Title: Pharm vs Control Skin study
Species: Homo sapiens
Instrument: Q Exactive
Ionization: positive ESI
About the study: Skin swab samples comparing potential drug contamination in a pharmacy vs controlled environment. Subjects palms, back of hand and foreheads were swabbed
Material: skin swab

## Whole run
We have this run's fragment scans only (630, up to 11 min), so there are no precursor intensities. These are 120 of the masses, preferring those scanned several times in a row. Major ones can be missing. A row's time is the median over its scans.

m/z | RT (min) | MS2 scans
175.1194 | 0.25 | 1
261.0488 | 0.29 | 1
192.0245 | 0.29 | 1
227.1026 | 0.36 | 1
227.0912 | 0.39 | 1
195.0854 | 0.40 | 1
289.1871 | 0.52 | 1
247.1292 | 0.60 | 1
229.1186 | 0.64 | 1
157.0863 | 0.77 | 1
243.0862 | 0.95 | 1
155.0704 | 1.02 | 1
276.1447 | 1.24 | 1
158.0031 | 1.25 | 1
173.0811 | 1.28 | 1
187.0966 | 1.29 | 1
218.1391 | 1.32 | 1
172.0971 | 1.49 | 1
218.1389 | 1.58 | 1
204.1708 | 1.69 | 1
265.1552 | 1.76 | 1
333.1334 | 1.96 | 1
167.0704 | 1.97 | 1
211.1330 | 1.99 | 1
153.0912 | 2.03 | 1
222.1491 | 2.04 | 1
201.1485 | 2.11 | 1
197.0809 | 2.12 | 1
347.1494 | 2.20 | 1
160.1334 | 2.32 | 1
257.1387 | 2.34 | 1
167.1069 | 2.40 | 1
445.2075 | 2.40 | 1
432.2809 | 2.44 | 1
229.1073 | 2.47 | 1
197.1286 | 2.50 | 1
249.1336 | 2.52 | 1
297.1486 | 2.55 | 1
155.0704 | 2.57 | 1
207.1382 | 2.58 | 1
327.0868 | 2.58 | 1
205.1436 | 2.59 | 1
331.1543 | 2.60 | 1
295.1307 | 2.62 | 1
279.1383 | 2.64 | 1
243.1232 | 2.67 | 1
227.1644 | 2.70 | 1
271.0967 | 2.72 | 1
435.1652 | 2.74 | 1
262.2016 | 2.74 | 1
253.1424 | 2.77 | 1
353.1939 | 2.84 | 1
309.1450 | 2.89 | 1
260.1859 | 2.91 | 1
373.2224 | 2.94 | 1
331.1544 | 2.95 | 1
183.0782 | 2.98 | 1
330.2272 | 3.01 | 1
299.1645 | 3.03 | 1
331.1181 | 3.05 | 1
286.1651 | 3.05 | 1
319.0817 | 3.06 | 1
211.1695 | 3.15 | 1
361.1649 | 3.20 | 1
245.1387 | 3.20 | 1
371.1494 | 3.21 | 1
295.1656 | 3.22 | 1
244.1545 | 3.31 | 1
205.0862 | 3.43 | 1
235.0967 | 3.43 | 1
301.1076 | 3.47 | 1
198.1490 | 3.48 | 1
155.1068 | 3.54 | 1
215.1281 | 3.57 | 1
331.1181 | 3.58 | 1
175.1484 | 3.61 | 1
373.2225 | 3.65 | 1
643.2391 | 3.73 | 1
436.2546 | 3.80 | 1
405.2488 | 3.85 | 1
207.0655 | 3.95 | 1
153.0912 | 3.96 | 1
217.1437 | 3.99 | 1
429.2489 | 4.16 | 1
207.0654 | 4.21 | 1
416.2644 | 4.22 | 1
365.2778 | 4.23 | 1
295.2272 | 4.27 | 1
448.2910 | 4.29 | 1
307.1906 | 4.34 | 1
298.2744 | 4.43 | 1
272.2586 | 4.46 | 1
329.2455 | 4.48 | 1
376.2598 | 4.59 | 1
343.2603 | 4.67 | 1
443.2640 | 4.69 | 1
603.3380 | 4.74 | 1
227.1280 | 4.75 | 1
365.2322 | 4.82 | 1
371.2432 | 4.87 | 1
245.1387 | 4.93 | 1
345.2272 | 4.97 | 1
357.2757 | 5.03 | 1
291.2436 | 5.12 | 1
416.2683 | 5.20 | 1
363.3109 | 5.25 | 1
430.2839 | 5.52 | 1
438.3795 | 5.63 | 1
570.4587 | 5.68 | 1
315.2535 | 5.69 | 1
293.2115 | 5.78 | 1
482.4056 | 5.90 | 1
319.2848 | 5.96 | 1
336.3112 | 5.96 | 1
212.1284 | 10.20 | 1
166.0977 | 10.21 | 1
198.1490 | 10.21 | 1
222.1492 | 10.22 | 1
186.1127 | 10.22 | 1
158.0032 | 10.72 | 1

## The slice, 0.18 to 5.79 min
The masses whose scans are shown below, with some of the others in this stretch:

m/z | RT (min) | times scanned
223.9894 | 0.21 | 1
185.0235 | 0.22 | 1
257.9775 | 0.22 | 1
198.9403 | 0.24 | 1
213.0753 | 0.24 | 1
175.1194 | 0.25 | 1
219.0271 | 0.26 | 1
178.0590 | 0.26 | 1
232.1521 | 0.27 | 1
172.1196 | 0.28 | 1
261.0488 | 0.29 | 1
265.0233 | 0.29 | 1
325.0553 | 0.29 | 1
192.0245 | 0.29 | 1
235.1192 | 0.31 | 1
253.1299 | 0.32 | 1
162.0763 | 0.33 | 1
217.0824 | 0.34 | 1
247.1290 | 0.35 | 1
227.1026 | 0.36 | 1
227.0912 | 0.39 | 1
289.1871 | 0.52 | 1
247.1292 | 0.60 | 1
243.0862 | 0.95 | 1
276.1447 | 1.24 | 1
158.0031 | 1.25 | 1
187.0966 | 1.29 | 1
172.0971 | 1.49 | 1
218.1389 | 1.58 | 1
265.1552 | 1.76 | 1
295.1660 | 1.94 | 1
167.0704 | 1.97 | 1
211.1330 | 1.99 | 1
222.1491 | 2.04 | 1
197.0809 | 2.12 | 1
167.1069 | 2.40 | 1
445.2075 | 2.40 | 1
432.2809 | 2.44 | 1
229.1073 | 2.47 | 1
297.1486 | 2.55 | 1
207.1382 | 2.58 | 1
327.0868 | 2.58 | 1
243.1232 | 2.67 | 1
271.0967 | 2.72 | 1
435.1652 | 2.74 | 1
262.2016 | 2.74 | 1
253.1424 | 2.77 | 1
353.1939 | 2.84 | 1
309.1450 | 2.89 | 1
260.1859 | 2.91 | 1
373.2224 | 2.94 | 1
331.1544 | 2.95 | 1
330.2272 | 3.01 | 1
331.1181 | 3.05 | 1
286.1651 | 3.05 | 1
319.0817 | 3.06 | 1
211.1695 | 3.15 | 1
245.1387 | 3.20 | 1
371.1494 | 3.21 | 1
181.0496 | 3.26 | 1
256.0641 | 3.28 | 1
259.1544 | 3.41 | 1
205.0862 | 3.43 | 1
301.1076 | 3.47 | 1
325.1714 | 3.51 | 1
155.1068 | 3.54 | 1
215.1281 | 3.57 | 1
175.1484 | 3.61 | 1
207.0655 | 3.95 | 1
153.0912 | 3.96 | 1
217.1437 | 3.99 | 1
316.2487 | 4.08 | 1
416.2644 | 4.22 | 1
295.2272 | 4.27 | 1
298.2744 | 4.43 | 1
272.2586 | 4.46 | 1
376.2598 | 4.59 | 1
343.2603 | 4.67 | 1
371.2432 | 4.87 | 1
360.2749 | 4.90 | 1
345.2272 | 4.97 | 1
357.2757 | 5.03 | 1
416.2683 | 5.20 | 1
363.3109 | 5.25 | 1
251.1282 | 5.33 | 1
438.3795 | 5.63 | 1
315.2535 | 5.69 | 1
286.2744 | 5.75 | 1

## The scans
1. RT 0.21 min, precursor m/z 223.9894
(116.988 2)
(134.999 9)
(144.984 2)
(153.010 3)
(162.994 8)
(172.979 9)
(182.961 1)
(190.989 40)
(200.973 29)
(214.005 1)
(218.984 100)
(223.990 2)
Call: Reads as metal adduct ion.

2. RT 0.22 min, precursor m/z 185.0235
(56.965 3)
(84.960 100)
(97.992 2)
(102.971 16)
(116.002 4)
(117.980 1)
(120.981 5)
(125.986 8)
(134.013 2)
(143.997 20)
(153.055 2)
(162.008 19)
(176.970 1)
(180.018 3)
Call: Probably not a sample metabolite as such: calcium adduct ion, CaC5H9N2O3+.

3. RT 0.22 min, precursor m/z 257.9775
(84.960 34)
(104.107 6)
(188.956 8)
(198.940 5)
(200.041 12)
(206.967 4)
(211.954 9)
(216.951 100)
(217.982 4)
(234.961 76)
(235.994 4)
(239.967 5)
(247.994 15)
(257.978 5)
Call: Reads as inorganic or metal-containing ion.

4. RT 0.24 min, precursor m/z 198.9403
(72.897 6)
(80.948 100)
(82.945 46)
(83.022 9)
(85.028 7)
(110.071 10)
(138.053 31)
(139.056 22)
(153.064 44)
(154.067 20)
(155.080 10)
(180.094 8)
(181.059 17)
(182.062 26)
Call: Reads as inorganic or metal-containing ion.

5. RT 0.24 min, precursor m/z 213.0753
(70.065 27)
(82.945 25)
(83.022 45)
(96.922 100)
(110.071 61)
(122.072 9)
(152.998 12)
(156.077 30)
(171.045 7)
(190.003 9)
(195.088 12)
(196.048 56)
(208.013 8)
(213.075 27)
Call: Mass differences fit NH3 to 196.048. The ion is C6H14KN4O2+. Another ion of the same compound would help confirm this.

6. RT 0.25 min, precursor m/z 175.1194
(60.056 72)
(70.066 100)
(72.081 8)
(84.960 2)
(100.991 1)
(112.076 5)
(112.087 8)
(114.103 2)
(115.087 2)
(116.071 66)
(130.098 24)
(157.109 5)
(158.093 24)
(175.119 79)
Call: Peaks explained: 158.093 C6H12N3O2+, 130.098 C5H12N3O+, 116.071 C5H10NO2+, 112.087 C5H10N3+, 72.081 C4H10N+, 70.066 C4H8N+. [M+H]+, C6H14N4O2, N=C(N)NCCCC(N)C(=O)O, Arginine [level 2]. Class: Organic acids and derivatives > Carboxylic acids and derivatives.

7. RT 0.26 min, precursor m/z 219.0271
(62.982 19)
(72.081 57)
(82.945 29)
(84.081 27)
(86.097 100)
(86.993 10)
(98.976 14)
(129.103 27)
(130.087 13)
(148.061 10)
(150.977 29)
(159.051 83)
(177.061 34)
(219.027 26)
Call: No annotation.

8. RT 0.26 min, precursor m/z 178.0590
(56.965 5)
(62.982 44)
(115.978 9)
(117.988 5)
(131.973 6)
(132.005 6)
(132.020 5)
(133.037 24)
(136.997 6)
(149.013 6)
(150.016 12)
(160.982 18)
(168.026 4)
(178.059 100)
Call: Mass differences fit CH3NO to 133.037. The ion is C6H9N3NaO2+. This scan alone may not settle the call.

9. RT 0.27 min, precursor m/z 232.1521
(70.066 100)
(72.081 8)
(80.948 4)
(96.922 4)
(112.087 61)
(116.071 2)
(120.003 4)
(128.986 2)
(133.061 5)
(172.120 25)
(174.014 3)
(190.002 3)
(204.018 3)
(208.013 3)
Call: Small ions: 172.120 C6H14N5O+, 112.087 C5H10N3+.

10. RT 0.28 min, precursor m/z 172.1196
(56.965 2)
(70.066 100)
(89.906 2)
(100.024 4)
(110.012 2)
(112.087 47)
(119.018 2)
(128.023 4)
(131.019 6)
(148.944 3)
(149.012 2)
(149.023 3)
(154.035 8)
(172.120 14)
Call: C6H14N5O+; most likely C6H13N5O as [M+H]+. No structure assigned. This scan alone may not settle the call.

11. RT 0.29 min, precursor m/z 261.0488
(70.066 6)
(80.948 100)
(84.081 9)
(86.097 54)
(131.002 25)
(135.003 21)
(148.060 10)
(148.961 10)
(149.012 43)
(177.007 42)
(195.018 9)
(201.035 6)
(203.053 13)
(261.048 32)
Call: Small ions: 148.060 C5H10NO4+.

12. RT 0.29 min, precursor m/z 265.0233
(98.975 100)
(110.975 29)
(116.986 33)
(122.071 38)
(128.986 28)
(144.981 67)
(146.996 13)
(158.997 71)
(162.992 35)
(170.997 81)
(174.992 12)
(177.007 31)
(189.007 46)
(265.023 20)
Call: Probably not a sample metabolite as such: calcium adduct ion, CaC7H13O8+.

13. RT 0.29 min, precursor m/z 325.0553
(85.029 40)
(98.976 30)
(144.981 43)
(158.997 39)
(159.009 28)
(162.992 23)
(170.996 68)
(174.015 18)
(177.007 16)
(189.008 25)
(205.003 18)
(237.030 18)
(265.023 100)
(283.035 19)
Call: Small ions: 85.029 C4H5O2+.

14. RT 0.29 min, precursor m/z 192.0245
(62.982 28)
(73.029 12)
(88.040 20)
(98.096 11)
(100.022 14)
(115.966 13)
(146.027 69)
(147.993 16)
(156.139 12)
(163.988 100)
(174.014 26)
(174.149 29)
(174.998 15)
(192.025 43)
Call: Mass differences fit NH3 to 174.998, H2O to 174.014, C5H7NO3 to 62.982.

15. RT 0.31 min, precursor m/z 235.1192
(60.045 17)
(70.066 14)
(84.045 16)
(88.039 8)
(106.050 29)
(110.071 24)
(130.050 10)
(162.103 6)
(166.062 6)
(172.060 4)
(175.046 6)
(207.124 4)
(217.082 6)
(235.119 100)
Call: Mass differences fit CO to 207.124. Peaks explained: 110.071 C5H8N3+, 84.045 C4H6NO+, 60.045 C2H6NO+. The ion is C11H15N4O2+. Likely class: Carboxylic acids and derivatives.

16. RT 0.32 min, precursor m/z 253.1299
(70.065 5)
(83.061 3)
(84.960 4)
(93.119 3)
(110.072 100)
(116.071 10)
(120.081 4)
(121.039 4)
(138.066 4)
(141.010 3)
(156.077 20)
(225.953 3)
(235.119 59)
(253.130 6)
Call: Mass differences fit H2O to 235.119. Assigned ions: 235.119 C11H15N4O2+, 110.072 C5H8N3+. [M+H]+ of C11H16N4O3; a weak lead is Histidylproline, NC(Cc1c[nH]cn1)C(=O)N1CCCC1C(=O)O or something close to it. Likely class: Carboxylic acids and derivatives.

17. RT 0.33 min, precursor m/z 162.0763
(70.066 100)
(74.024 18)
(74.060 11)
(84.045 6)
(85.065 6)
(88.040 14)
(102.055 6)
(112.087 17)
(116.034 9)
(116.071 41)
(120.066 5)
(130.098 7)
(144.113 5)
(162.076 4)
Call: Fragments: 116.071 C5H10NO2+, 74.024 C2H4NO2+, 70.066 C4H8N+. C6H12NO4+; most likely C6H11NO4 as [M+H]+. No structure assigned. Likely class: Carboxylic acids and derivatives.

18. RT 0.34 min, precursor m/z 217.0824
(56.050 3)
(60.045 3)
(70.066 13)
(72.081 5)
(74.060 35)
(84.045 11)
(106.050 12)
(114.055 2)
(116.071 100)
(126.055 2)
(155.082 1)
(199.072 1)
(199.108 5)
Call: Fragments: 116.071 C5H10NO2+, 106.050 C3H8NO3+, 74.060 C3H8NO+, 70.066 C4H8N+. The ion is C8H13N2O5+. Likely class: Carboxylic acids and derivatives.

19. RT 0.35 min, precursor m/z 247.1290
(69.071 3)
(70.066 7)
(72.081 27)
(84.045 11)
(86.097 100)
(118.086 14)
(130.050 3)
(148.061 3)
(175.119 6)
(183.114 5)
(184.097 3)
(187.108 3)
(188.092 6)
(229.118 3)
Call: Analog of gamma-Glutamyl-2-aminobutyric acid (CCC(NC(=O)CCC(N)C(=O)O)C(=O)O); mass difference +14.0157, +CH2. 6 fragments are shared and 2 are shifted. So [M+H]+ of C10H18N2O5. The link is tentative.

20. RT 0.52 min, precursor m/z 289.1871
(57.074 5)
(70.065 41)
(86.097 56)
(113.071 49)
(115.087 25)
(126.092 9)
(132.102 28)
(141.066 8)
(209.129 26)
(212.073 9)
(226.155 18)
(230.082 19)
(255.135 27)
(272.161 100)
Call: Assigned ions: 272.161 C12H22N3O4+, 209.129 C11H17N2O2+, 132.102 C6H14NO2+, 113.071 C5H9N2O+, 86.097 C5H12N+, 70.065 C4H8N+. C12H25N4O4+; most likely C12H24N4O4 as [M+H]+. No structure assigned. Likely class: Carboxylic acids and derivatives.
Chance of each structure for C12H24N4O4 [M+H]+:
  CCC(C)C(NC(=O)C(N)CCCNC(N)=O)C(=O)O (in silico), p=8%
  CC(C)CC(NC(=O)C(N)CCCNC(N)=O)C(=O)O (in silico), p=5%
  not listed, p=87%

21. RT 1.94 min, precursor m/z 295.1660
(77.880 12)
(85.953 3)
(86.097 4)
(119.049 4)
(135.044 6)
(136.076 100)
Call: Assigned product ions: 136.076 C8H10NO+, 135.044 C8H7O2+, 119.049 C8H7O+, 86.097 C5H12N+. [M+H]+ of C15H22N2O4: H-Tyr-Leu-OH, CC(C)CC(NC(=O)C(N)Cc1ccc(O)cc1)C(=O)O, or an isomer much like it. Likely class: Carboxylic acids and derivatives.
Chance of each structure for C15H22N2O4 [M+H]+:
  H-Tyr-Leu-OH, CC(C)CC(NC(=O)C(N)Cc1ccc(O)cc1)C(=O)O, p=39%
  H-Tyr-Ile-OH, CCC(C)C(NC(=O)C(N)Cc1ccc(O)cc1)C(=O)O, p=9%
  not listed, p=52%

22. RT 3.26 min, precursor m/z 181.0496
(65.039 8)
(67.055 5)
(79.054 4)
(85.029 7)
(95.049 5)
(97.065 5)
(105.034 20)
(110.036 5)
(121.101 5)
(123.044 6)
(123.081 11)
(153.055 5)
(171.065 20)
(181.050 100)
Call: Assigned ions: 153.055 C8H9O3+, 123.044 C7H7O2+, 105.034 C7H5O+, 97.065 C6H9O+, 85.029 C4H5O2+, 65.039 C5H5+. The ion is C9H9O4+. Possibly formed in the source.

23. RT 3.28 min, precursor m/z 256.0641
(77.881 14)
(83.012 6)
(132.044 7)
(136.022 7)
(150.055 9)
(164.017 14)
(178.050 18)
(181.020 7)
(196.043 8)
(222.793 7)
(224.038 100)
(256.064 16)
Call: Assigned product ions: 224.038 C10H10NO3S+, 178.050 C9H8NO3+. C11H14NO4S+; most likely C11H13NO4S as [M+H]+. No structure assigned.

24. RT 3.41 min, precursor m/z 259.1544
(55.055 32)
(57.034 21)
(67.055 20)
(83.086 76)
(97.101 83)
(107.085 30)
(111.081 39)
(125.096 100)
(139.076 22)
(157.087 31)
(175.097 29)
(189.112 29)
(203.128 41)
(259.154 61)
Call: Fragments: 203.128 C10H19O4+, 157.087 C8H13O3+, 125.096 C8H13O+, 97.101 C7H13+, 83.086 C6H11+, 55.055 C4H7+. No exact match. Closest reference: Diethyl 2-methyl-3-oxosuccinate, CCOC(=O)C(=O)C(C)C(=O)OCC ([M+H]+ 203.0914), shifted by +56.0626 (+C4H8). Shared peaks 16, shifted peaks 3. Ion C13H23O5+, neutral C13H22O5. The link is tentative.

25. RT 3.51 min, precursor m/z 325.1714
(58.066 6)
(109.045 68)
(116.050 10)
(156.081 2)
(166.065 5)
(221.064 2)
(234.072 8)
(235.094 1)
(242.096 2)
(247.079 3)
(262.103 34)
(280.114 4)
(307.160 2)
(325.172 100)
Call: Characteristic ions: 109.045 fluorobenzyl, 58.066 dimethyliminium. Neutral formula C20H21FN2O ([M+H]+); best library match Citalopram, SMILES CN(C)CCCC1(c2ccc(F)cc2)OCc2cc(C#N)ccc21. Class: Benzenoids > Benzene and substituted derivatives.

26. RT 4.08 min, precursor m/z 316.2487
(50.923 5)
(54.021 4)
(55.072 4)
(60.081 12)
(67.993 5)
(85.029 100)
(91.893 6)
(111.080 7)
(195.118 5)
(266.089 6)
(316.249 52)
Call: Assigned product ions: 111.080 C7H11O+, 85.029 C4H5O2+, 60.081 C3H10N+. The ion is C17H34NO4+. Likely class: Fatty Acyls.

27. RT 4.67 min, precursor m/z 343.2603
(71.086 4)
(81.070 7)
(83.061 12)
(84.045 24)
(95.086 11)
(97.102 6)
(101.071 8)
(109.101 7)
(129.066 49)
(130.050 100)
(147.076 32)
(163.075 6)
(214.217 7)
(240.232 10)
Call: Fragments: 147.076 C5H11N2O3+, 130.050 C5H8NO3+, 129.066 C5H9N2O2+. C18H35N2O4+; most likely C18H34N2O4 as [M+H]+. No structure assigned. Likely class: Carboxylic acids and derivatives.

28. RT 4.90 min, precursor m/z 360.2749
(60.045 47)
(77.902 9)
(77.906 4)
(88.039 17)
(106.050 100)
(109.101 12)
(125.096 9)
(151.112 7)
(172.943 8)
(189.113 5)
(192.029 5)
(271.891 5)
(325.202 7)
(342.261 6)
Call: Assigned ions: 106.050 C3H8NO3+, 60.045 C2H6NO+. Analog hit: Ser-C13:0 | CCCCCCCCCCCCC(=O)NC(CO)C(=O)O | [M+H]+ | delta +58.0419 | +C3H6O. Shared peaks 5, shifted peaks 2. So [M+H]+ of C19H37NO5. The scaffold is a hypothesis.

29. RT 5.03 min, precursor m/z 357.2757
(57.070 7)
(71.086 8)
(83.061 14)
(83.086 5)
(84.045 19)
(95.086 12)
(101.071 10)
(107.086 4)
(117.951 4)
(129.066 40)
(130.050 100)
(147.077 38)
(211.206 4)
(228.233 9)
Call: Fragment formulas: 147.077 C5H11N2O3+, 130.050 C5H8NO3+, 129.066 C5H9N2O2+, 95.086 C7H11+, 84.045 C4H6NO+, 83.061 C4H7N2+. C19H36N2O4, seen as [M+H]+. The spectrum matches Gln-C14:0, C(CCCCCCC)CCCCCC(=O)NC(CCC(N)=O)C(=O)O (MSI level 2). The spectrum does not place double bonds or branches.

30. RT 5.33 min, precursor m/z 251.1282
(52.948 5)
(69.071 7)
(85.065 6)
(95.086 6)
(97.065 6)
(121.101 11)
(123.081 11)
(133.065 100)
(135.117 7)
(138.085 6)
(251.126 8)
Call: Assigned ions: 133.065 C9H9O+, 123.081 C8H11O+, 121.101 C9H13+. The ion is C14H19O4+.

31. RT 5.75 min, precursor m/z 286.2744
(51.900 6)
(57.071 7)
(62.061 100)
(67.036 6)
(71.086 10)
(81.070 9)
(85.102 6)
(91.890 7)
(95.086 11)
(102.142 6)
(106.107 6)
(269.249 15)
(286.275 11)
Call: The precursor loses H3N (ammonia) to 269.249. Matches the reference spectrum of Pentadecanoyl Ethanolamide. Formula C17H35NO2, ion [M+H]+, structure CCCCCCCCCCCCCCC(=O)NCCO. The spectrum does not place double bonds or branches. Class: Organic nitrogen compounds / Organonitrogen compounds.

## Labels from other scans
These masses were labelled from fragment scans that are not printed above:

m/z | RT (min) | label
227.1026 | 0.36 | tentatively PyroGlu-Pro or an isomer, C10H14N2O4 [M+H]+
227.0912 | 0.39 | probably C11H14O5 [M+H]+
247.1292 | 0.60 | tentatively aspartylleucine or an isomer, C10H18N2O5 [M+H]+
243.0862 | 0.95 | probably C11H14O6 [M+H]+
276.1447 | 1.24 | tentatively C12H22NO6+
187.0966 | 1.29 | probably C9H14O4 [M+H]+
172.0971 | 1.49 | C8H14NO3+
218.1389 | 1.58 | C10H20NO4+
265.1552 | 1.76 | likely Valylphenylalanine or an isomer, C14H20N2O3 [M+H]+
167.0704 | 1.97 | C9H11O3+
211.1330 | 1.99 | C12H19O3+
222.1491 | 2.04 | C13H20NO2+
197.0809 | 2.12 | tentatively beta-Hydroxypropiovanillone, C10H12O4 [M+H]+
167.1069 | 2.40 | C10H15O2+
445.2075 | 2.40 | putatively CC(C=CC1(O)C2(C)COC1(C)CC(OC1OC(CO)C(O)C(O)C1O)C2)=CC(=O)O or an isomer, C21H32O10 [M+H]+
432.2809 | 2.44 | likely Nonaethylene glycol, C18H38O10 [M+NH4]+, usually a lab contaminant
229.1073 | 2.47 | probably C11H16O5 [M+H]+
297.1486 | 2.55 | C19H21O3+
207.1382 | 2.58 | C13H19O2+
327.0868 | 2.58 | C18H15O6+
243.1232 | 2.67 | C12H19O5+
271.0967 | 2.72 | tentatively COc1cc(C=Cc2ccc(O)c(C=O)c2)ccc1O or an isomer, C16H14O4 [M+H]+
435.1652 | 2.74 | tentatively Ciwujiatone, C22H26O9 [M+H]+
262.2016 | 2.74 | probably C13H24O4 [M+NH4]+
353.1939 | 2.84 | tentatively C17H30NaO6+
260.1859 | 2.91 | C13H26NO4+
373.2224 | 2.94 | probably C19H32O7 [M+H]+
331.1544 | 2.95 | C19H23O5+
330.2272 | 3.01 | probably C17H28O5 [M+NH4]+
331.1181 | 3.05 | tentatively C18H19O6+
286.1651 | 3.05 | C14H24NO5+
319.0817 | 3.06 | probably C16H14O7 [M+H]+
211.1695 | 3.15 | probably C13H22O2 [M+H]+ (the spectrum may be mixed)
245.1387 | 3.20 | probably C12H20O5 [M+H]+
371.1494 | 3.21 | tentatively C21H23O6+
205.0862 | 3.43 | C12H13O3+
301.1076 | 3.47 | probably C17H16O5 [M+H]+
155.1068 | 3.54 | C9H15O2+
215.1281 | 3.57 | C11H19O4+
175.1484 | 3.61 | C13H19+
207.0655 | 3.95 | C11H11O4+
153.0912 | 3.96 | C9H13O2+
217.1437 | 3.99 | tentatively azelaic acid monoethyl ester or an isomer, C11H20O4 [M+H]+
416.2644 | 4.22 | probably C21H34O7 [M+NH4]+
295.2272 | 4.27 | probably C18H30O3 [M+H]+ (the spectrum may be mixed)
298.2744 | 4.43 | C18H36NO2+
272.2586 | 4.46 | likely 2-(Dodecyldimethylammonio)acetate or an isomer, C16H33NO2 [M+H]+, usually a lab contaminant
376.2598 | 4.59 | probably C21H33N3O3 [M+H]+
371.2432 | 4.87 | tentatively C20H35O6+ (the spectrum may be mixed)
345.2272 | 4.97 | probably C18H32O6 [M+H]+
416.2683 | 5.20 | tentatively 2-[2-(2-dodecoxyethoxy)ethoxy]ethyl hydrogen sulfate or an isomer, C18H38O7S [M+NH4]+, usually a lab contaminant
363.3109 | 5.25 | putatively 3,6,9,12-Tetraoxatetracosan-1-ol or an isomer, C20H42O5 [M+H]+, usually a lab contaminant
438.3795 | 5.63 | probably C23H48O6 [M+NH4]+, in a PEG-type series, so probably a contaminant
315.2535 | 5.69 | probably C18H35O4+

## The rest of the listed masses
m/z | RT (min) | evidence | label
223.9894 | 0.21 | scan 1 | probably a metal adduct ion
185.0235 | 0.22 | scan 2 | probably a calcium adduct ion
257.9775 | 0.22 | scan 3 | probably an inorganic or metal-containing ion
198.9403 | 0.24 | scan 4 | probably an inorganic or metal-containing ion
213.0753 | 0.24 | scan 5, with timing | probably [M+K]+ of the molecule that gives 175.1194 (putatively Arginine)
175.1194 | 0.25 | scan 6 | putatively Arginine, C6H14N4O2 [M+H]+
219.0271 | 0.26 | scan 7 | unknown
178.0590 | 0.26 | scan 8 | probably C6H9N3NaO2+
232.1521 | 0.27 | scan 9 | unknown
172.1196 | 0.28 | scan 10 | probably C6H13N5O [M+H]+
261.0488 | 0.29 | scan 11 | unknown
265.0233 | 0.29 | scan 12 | probably a calcium adduct ion
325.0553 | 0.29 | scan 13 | unknown
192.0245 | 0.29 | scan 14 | unknown
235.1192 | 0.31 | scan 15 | C11H15N4O2+
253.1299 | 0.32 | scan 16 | tentatively Histidylproline or an isomer, C11H16N4O3 [M+H]+
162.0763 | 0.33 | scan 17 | probably C6H11NO4 [M+H]+
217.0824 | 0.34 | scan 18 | C8H13N2O5+
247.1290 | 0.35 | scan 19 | probably C10H18N2O5 [M+H]+
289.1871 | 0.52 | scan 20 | probably C12H24N4O4 [M+H]+
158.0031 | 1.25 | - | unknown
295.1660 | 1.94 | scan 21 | H-Tyr-Leu-OH or an isomer, C15H22N2O4 [M+H]+
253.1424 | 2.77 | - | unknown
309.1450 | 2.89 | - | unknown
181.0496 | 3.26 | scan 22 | C9H9O4+
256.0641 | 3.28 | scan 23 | probably C11H13NO4S [M+H]+
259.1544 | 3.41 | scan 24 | probably C13H22O5 [M+H]+
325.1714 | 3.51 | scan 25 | putatively Citalopram, C20H21FN2O [M+H]+
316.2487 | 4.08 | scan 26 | C17H34NO4+
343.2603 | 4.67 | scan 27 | probably C18H34N2O4 [M+H]+
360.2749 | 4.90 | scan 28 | probably C19H37NO5 [M+H]+
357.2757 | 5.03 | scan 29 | putatively Gln-C14:0 or an isomer, C19H36N2O4 [M+H]+
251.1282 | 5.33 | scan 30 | C14H19O4+
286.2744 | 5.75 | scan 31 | putatively Pentadecanoyl Ethanolamide or an isomer, C17H35NO2 [M+H]+

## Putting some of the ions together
- At 0.25 min, 2 masses probably come from one molecule, putatively Arginine (C6H14N4O2): 175.1194 [M+H]+ and 213.0753 [M+K]+.